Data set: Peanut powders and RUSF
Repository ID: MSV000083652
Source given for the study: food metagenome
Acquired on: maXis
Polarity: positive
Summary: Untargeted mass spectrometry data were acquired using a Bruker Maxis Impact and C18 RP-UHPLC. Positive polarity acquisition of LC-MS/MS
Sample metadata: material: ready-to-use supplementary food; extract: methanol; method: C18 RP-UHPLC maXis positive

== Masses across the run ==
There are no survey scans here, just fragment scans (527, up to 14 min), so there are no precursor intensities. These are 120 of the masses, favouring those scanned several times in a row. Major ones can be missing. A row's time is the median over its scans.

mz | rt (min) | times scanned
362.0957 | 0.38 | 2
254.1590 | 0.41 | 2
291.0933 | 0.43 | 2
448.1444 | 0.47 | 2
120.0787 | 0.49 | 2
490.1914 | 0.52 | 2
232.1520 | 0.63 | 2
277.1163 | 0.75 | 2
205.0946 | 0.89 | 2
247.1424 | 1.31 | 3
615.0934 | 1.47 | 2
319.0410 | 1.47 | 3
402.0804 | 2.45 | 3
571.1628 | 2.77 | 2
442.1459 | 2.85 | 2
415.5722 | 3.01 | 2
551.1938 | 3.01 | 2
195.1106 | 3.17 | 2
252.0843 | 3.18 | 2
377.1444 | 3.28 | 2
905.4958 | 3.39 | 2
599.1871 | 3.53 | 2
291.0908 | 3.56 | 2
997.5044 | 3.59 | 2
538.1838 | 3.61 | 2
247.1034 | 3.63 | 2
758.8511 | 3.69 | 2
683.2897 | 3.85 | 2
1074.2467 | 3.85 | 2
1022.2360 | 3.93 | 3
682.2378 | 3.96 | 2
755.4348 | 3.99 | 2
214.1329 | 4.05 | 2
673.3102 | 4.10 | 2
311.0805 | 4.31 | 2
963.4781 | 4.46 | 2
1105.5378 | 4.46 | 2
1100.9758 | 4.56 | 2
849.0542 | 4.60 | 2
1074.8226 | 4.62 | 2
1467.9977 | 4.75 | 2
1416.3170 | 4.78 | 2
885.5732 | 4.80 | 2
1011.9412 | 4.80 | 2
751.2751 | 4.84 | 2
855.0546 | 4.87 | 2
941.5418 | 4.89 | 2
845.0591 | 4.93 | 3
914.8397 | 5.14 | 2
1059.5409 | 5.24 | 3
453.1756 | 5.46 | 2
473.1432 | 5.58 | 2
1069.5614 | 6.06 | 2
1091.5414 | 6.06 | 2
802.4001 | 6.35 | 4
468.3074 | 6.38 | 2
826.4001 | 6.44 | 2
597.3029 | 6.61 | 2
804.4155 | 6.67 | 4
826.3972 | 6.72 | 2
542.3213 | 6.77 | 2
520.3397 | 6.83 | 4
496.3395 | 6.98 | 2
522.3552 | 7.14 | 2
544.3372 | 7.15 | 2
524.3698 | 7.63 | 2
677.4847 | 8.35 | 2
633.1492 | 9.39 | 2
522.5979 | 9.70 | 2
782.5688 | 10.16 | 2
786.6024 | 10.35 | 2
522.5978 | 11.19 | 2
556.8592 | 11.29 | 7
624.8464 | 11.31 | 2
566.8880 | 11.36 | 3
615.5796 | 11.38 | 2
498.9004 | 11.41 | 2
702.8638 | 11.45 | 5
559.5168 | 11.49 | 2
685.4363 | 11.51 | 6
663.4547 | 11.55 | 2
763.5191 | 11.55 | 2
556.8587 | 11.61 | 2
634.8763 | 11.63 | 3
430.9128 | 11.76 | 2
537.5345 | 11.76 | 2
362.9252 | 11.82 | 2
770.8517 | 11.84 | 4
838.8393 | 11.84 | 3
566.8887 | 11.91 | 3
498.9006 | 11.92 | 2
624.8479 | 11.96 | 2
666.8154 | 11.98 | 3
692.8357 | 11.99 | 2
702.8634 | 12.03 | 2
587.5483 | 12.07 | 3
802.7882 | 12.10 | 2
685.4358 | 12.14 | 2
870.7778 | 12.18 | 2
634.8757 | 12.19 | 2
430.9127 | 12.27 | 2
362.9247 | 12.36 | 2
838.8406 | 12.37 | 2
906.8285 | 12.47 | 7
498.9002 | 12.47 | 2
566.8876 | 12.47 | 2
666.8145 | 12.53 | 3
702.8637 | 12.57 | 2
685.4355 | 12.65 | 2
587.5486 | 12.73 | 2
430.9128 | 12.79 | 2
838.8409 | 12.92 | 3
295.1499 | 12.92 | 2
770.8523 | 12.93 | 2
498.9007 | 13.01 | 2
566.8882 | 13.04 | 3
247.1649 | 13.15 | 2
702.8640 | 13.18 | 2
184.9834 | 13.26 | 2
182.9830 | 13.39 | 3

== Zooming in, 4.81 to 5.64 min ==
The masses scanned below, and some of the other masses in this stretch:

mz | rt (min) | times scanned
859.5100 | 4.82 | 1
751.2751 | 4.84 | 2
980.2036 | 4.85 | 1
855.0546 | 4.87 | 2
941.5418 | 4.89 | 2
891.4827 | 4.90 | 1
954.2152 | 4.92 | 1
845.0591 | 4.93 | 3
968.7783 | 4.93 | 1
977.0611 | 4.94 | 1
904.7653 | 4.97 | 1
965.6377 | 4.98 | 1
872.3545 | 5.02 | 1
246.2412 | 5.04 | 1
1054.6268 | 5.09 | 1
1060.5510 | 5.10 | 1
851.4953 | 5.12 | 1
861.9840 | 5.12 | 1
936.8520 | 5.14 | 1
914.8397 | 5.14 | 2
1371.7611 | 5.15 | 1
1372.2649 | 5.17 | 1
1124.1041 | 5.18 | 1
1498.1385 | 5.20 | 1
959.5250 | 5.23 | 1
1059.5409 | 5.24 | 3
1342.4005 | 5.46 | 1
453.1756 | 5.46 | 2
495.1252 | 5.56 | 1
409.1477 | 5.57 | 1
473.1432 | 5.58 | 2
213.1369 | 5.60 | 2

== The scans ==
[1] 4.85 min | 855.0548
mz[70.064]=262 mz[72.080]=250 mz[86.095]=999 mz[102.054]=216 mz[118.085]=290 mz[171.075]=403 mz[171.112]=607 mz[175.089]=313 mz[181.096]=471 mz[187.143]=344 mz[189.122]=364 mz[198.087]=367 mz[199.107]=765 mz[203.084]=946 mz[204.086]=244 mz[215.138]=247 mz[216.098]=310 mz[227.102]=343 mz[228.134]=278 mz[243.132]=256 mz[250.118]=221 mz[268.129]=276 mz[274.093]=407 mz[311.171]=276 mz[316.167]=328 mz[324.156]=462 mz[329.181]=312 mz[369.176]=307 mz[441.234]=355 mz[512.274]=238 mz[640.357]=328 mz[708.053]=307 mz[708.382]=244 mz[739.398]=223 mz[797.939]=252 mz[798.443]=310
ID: Fragments with one fitting formula: 118.085 C5H12NO2+, 102.054 C4H8NO2+, 86.095 C5H12N+, 72.080 C4H10N+, 70.064 C4H8N+. Commonly read as 86.095 (leucine or isoleucine immonium), 70.064 (proline immonium), though other structures fit.

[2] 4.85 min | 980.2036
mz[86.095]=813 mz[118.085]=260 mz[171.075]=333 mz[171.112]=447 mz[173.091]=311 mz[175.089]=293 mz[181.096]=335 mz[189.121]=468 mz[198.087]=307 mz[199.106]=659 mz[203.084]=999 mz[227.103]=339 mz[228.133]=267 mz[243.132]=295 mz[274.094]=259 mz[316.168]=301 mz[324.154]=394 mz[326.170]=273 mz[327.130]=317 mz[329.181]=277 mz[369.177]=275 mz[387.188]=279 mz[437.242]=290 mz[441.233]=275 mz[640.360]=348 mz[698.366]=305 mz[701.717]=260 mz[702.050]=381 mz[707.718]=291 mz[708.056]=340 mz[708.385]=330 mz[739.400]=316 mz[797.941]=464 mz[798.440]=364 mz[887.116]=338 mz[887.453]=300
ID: Fragments with one fitting formula: 118.085 C5H12NO2+, 86.095 C5H12N+. Commonly read as 86.095 (leucine or isoleucine immonium), though other structures fit.

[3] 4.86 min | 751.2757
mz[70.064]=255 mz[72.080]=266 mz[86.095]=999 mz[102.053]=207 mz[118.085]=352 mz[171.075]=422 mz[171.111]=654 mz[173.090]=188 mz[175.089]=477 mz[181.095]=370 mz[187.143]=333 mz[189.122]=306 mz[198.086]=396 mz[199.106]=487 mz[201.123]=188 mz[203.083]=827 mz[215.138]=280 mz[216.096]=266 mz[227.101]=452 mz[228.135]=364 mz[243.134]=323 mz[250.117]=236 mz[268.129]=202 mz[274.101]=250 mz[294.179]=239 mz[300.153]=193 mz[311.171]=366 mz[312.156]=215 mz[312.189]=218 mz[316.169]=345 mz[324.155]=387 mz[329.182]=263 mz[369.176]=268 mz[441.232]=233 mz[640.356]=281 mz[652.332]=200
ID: Fragments with one fitting formula: 118.085 C5H12NO2+, 102.053 C4H8NO2+, 86.095 C5H12N+, 72.080 C4H10N+, 70.064 C4H8N+. Commonly read as 86.095 (leucine or isoleucine immonium), 70.064 (proline immonium), though other structures fit.

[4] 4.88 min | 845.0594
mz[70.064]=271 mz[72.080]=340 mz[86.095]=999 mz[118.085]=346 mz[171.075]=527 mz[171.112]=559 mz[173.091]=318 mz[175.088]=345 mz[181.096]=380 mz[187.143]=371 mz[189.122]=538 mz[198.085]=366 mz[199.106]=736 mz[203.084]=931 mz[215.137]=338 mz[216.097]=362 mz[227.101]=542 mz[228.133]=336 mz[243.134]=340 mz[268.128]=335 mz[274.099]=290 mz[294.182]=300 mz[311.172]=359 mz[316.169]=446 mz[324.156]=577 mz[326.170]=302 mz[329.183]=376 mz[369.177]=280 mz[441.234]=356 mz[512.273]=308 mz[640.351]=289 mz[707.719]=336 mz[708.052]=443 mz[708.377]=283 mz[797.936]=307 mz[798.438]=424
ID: Fragments with one fitting formula: 118.085 C5H12NO2+, 86.095 C5H12N+, 72.080 C4H10N+, 70.064 C4H8N+. Commonly read as 86.095 (leucine or isoleucine immonium), 70.064 (proline immonium), though other structures fit.

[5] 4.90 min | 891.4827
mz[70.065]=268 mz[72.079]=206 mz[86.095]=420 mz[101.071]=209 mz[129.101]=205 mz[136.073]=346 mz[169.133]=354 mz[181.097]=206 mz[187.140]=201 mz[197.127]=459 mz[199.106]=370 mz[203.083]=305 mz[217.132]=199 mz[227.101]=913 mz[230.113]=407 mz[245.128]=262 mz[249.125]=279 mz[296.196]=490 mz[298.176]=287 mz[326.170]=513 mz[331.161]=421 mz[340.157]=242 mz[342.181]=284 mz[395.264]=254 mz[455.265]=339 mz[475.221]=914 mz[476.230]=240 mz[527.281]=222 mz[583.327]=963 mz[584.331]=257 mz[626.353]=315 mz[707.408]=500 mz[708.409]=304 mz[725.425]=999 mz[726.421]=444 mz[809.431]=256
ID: Fragments with one fitting formula: 101.071 C4H9N2O+, 86.095 C5H12N+, 72.079 C4H10N+, 70.065 C4H8N+. Commonly read as 86.095 (leucine or isoleucine immonium), 70.065 (proline immonium), though other structures fit.

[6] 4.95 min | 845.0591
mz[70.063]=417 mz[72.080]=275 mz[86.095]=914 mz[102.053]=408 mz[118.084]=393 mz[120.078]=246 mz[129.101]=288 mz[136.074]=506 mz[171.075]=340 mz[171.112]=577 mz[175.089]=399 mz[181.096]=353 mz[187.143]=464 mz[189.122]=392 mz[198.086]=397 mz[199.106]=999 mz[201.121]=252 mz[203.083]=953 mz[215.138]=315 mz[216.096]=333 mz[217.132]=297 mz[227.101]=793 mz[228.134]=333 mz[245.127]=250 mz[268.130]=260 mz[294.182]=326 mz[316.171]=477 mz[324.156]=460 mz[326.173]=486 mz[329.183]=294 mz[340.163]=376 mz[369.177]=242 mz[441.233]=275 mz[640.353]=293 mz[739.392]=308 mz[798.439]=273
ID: Fragments with one fitting formula: 118.084 C5H12NO2+, 102.053 C4H8NO2+, 86.095 C5H12N+, 72.080 C4H10N+, 70.063 C4H8N+. Commonly read as 86.095 (leucine or isoleucine immonium), 70.063 (proline immonium), though other structures fit.

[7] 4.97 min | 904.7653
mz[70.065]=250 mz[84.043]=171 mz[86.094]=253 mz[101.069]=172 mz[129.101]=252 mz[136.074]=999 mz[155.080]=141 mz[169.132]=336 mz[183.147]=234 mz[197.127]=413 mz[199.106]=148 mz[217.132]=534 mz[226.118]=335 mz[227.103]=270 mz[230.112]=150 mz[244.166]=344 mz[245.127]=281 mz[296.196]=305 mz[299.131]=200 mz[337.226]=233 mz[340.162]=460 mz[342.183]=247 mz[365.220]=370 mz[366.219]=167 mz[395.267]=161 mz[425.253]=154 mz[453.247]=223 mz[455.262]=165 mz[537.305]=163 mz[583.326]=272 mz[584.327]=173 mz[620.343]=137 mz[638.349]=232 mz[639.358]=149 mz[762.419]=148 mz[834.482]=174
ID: Fragments with one fitting formula: 101.069 C4H9N2O+, 86.094 C5H12N+, 70.065 C4H8N+. Commonly read as 86.094 (leucine or isoleucine immonium), 70.065 (proline immonium), though other structures fit.

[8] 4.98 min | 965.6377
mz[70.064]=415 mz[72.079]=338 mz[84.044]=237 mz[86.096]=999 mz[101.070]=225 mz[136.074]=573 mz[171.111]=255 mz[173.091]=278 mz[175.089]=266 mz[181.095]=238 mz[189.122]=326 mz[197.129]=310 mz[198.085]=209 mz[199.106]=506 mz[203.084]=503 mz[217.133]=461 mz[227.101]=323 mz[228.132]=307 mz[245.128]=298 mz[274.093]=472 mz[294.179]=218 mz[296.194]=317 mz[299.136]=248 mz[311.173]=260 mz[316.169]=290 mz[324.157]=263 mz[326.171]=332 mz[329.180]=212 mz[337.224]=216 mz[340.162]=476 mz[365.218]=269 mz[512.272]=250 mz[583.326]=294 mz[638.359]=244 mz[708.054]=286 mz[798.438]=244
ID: Fragments with one fitting formula: 101.070 C4H9N2O+, 86.096 C5H12N+, 72.079 C4H10N+, 70.064 C4H8N+. Commonly read as 86.096 (leucine or isoleucine immonium), 70.064 (proline immonium), though other structures fit.

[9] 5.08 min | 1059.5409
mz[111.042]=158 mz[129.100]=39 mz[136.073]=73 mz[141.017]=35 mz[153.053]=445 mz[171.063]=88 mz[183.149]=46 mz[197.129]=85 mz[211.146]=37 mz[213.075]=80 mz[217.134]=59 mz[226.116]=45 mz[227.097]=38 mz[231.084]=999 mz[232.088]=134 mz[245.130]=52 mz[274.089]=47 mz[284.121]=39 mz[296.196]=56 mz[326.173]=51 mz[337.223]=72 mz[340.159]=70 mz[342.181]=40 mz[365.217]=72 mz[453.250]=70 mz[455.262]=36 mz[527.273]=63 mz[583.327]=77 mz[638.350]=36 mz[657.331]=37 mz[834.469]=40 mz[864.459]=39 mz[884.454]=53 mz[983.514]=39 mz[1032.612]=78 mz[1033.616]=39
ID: Likely formula C52H82O22 ([M+H]+, ion C52H83O22+). Likely class: Prenol lipids. This scan alone may not settle the call.
Assigned peaks: 583.327 C27H51O13+ | 453.250 C35H33+ | 245.130 C19H17+ | 231.084 C10H15O6+ | 213.075 C10H13O5+ | 197.129 C15H17+ | 171.063 C8H11O4+ | 153.053 C8H9O3+ | 111.042 C6H7O2+

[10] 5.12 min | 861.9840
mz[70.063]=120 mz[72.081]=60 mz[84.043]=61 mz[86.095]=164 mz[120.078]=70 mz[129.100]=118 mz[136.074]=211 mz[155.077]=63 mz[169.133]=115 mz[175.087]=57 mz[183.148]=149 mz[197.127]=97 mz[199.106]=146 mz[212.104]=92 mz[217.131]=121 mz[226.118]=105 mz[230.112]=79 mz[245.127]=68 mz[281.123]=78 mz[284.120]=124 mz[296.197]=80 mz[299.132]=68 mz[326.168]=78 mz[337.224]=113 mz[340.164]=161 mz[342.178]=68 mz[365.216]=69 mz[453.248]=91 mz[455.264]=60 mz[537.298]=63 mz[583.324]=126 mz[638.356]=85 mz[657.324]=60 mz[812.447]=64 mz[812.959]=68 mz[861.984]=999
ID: Fragments with one fitting formula: 86.095 C5H12N+, 72.081 C4H10N+, 70.063 C4H8N+. Commonly read as 86.095 (leucine or isoleucine immonium), 70.063 (proline immonium), though other structures fit.

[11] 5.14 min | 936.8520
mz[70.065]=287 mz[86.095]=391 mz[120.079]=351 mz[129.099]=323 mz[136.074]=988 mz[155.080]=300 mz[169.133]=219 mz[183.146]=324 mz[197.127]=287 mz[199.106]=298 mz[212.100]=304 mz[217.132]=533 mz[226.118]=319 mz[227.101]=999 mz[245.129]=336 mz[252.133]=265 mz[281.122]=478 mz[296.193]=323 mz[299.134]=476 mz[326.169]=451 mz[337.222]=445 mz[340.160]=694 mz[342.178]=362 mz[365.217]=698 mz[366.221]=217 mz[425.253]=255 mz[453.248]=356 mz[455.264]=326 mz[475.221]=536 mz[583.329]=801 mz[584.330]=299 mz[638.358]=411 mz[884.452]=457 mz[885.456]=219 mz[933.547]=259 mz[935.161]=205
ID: Fragments with one fitting formula: 169.133 C9H17N2O+, 86.095 C5H12N+, 70.065 C4H8N+. Commonly read as 86.095 (leucine or isoleucine immonium), 70.065 (proline immonium), though other structures fit.

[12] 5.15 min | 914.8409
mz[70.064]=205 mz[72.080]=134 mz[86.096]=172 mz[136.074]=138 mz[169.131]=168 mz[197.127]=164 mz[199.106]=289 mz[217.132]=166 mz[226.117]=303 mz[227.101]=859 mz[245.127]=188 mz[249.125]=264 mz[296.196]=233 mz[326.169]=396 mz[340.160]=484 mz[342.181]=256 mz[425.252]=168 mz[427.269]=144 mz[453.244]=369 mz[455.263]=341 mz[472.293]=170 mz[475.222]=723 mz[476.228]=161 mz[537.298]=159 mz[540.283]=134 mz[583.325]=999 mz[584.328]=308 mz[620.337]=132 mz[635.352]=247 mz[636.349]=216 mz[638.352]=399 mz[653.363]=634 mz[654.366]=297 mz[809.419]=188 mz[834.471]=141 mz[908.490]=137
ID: Fragments with one fitting formula: 86.096 C5H12N+, 72.080 C4H10N+, 70.064 C4H8N+. Commonly read as 86.096 (leucine or isoleucine immonium), 70.064 (proline immonium), though other structures fit.

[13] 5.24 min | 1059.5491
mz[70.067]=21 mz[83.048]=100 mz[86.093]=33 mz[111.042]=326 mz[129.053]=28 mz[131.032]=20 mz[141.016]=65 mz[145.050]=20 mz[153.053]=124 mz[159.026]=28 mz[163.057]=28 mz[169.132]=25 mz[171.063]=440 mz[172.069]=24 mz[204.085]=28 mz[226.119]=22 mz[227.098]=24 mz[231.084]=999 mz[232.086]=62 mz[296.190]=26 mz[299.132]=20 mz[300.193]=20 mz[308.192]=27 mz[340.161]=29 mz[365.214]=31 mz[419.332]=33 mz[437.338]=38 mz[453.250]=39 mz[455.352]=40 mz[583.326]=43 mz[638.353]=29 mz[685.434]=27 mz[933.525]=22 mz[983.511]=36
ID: Likely formula C52H82O22 ([M+H]+, ion C52H83O22+). Likely class: Prenol lipids.
Possible structures for C52H82O22 [M+H]+ (probability): CC(=O)OC1C(C)OC(OC2C(O)C3(C)CCC4(C)C(=CCC5C6(C)CCC(OC7OC(C(=O)O)C(O)C(O)C7OC7OC(CO)C(O)C(O)C7O)C(C)(CO)C6CCC54C)C3CC2(C)CO)C(OC(C)=O)C1O (in silico), p=0.11 | none of these, p=0.89
Assigned peaks: 455.352 C30H47O3+ | 231.084 C10H15O6+ | 171.063 C8H11O4+ | 153.053 C8H9O3+ | 141.016 C6H5O4+ | 111.042 C6H7O2+ | 83.048 C5H7O+

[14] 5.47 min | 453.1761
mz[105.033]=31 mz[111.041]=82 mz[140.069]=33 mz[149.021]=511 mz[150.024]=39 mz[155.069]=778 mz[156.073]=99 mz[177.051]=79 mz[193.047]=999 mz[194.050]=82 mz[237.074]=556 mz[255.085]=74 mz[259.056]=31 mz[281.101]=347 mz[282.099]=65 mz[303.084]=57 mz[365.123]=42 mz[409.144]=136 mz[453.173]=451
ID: Tentatively O=C1CCCCC(=O)OCCOCCOC(=O)c2cccc(c2)C(=O)OCCOCCO1 or a related isomer (C22H28O10, [M+H]+). Likely class: Carboxylic acids and derivatives.
Assigned peaks: 453.173 C22H29O10+ (precursor) | 409.144 C20H25O9+ | 365.123 C18H21O8+ | 303.084 C16H15O6+ | 281.101 C14H17O6+ | 255.085 C12H15O6+ | 237.074 C12H13O5+ | 193.047 C10H9O4+ | 177.051 C10H9O3+ | 155.069 C8H11O3+ | 149.021 C8H5O3+

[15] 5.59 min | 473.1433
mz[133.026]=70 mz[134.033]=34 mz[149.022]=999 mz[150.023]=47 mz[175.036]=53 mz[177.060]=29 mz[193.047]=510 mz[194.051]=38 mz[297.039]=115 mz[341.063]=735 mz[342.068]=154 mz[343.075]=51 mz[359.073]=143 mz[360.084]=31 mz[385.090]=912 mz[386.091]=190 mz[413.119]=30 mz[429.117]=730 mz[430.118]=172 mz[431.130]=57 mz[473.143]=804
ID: Likely formula C24H24O10 ([M+H]+, ion C24H25O10+). Likely class: Carboxylic acids and derivatives.
Possible structures for C24H24O10 [M+H]+ (probability): O=C1OCCOCCOC(=O)c2ccc(cc2)C(=O)OCCOCCOC(=O)c2ccc1cc2, p=0.49 | O=C1OCCOCCOC(=O)c2cccc(c2)C(=O)OCCOCCOC(=O)c2cccc1c2, p=0.10 | O=C1OCCOCCOC(=O)c2ccccc2C(=O)OCCOCCOC(=O)c2ccccc21, p=0.05 | none of these, p=0.36
Assigned peaks: 473.143 C24H25O10+ (precursor) | 431.130 C22H23O9+ | 429.117 C22H21O9+ | 385.090 C20H17O8+ | 359.073 C18H15O8+ | 343.075 C18H15O7+ | 341.063 C18H13O7+ | 297.039 C16H9O6+ | 193.047 C10H9O4+ | 175.036 C10H7O3+ | 149.022 C8H5O3+ | 133.026 C8H5O2+

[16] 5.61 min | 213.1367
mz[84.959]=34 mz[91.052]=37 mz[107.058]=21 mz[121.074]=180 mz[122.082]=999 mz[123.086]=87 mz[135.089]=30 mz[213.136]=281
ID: Likely formula C14H16N2 ([M+H]+, ion C14H17N2+).
Possible structures for C14H16N2 [M+H]+ (probability): 3,5-dimethyl-2-(2-phenylethyl)pyrazine, Cc1cnc(CCc2ccccc2)c(C)n1, p=0.09 | 2,5-dimethyl-3-(2-phenylethyl)pyrazine, Cc1cnc(C)c(CCc2ccccc2)n1 (in silico), p=0.03 | none of these, p=0.88
Assigned peaks: 213.136 C14H17N2+ (precursor) | 121.074 C7H9N2+

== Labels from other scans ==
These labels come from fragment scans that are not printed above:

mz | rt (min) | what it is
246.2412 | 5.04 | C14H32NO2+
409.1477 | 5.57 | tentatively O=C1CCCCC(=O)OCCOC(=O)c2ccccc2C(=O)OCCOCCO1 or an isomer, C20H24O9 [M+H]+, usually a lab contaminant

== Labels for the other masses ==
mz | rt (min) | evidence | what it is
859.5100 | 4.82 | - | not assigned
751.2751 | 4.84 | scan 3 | not assigned
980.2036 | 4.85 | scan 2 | not assigned
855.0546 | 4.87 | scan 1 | not assigned
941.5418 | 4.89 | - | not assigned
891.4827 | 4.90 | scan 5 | not assigned
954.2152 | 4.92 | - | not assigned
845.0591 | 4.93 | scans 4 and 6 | not assigned
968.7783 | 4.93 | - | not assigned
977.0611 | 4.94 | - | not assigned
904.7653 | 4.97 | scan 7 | not assigned
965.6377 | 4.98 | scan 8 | not assigned
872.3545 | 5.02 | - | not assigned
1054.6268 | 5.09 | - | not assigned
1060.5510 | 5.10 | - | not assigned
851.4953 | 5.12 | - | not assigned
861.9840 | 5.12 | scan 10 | not assigned
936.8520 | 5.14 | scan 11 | not assigned
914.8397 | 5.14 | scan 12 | not assigned
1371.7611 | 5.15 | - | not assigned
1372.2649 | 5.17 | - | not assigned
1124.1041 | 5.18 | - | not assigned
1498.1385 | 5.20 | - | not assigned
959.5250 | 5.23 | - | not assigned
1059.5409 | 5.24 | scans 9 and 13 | probably C52H82O22 [M+H]+
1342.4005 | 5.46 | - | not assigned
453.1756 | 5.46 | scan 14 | tentatively O=C1CCCCC(=O)OCCOCCOC(=O)c2cccc(c2)C(=O)OCCOCCO1 or an isomer, C22H28O10 [M+H]+, usually a lab contaminant
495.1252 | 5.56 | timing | probably [M+Na]+ of the molecule that gives 473.1432 (C24H24O10)
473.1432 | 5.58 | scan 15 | probably C24H24O10 [M+H]+
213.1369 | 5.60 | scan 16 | probably C14H16N2 [M+H]+

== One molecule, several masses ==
- At 5.58 min, 2 masses probably come from one molecule, C24H24O10: 473.1432 [M+H]+ and 495.1252 [M+Na]+.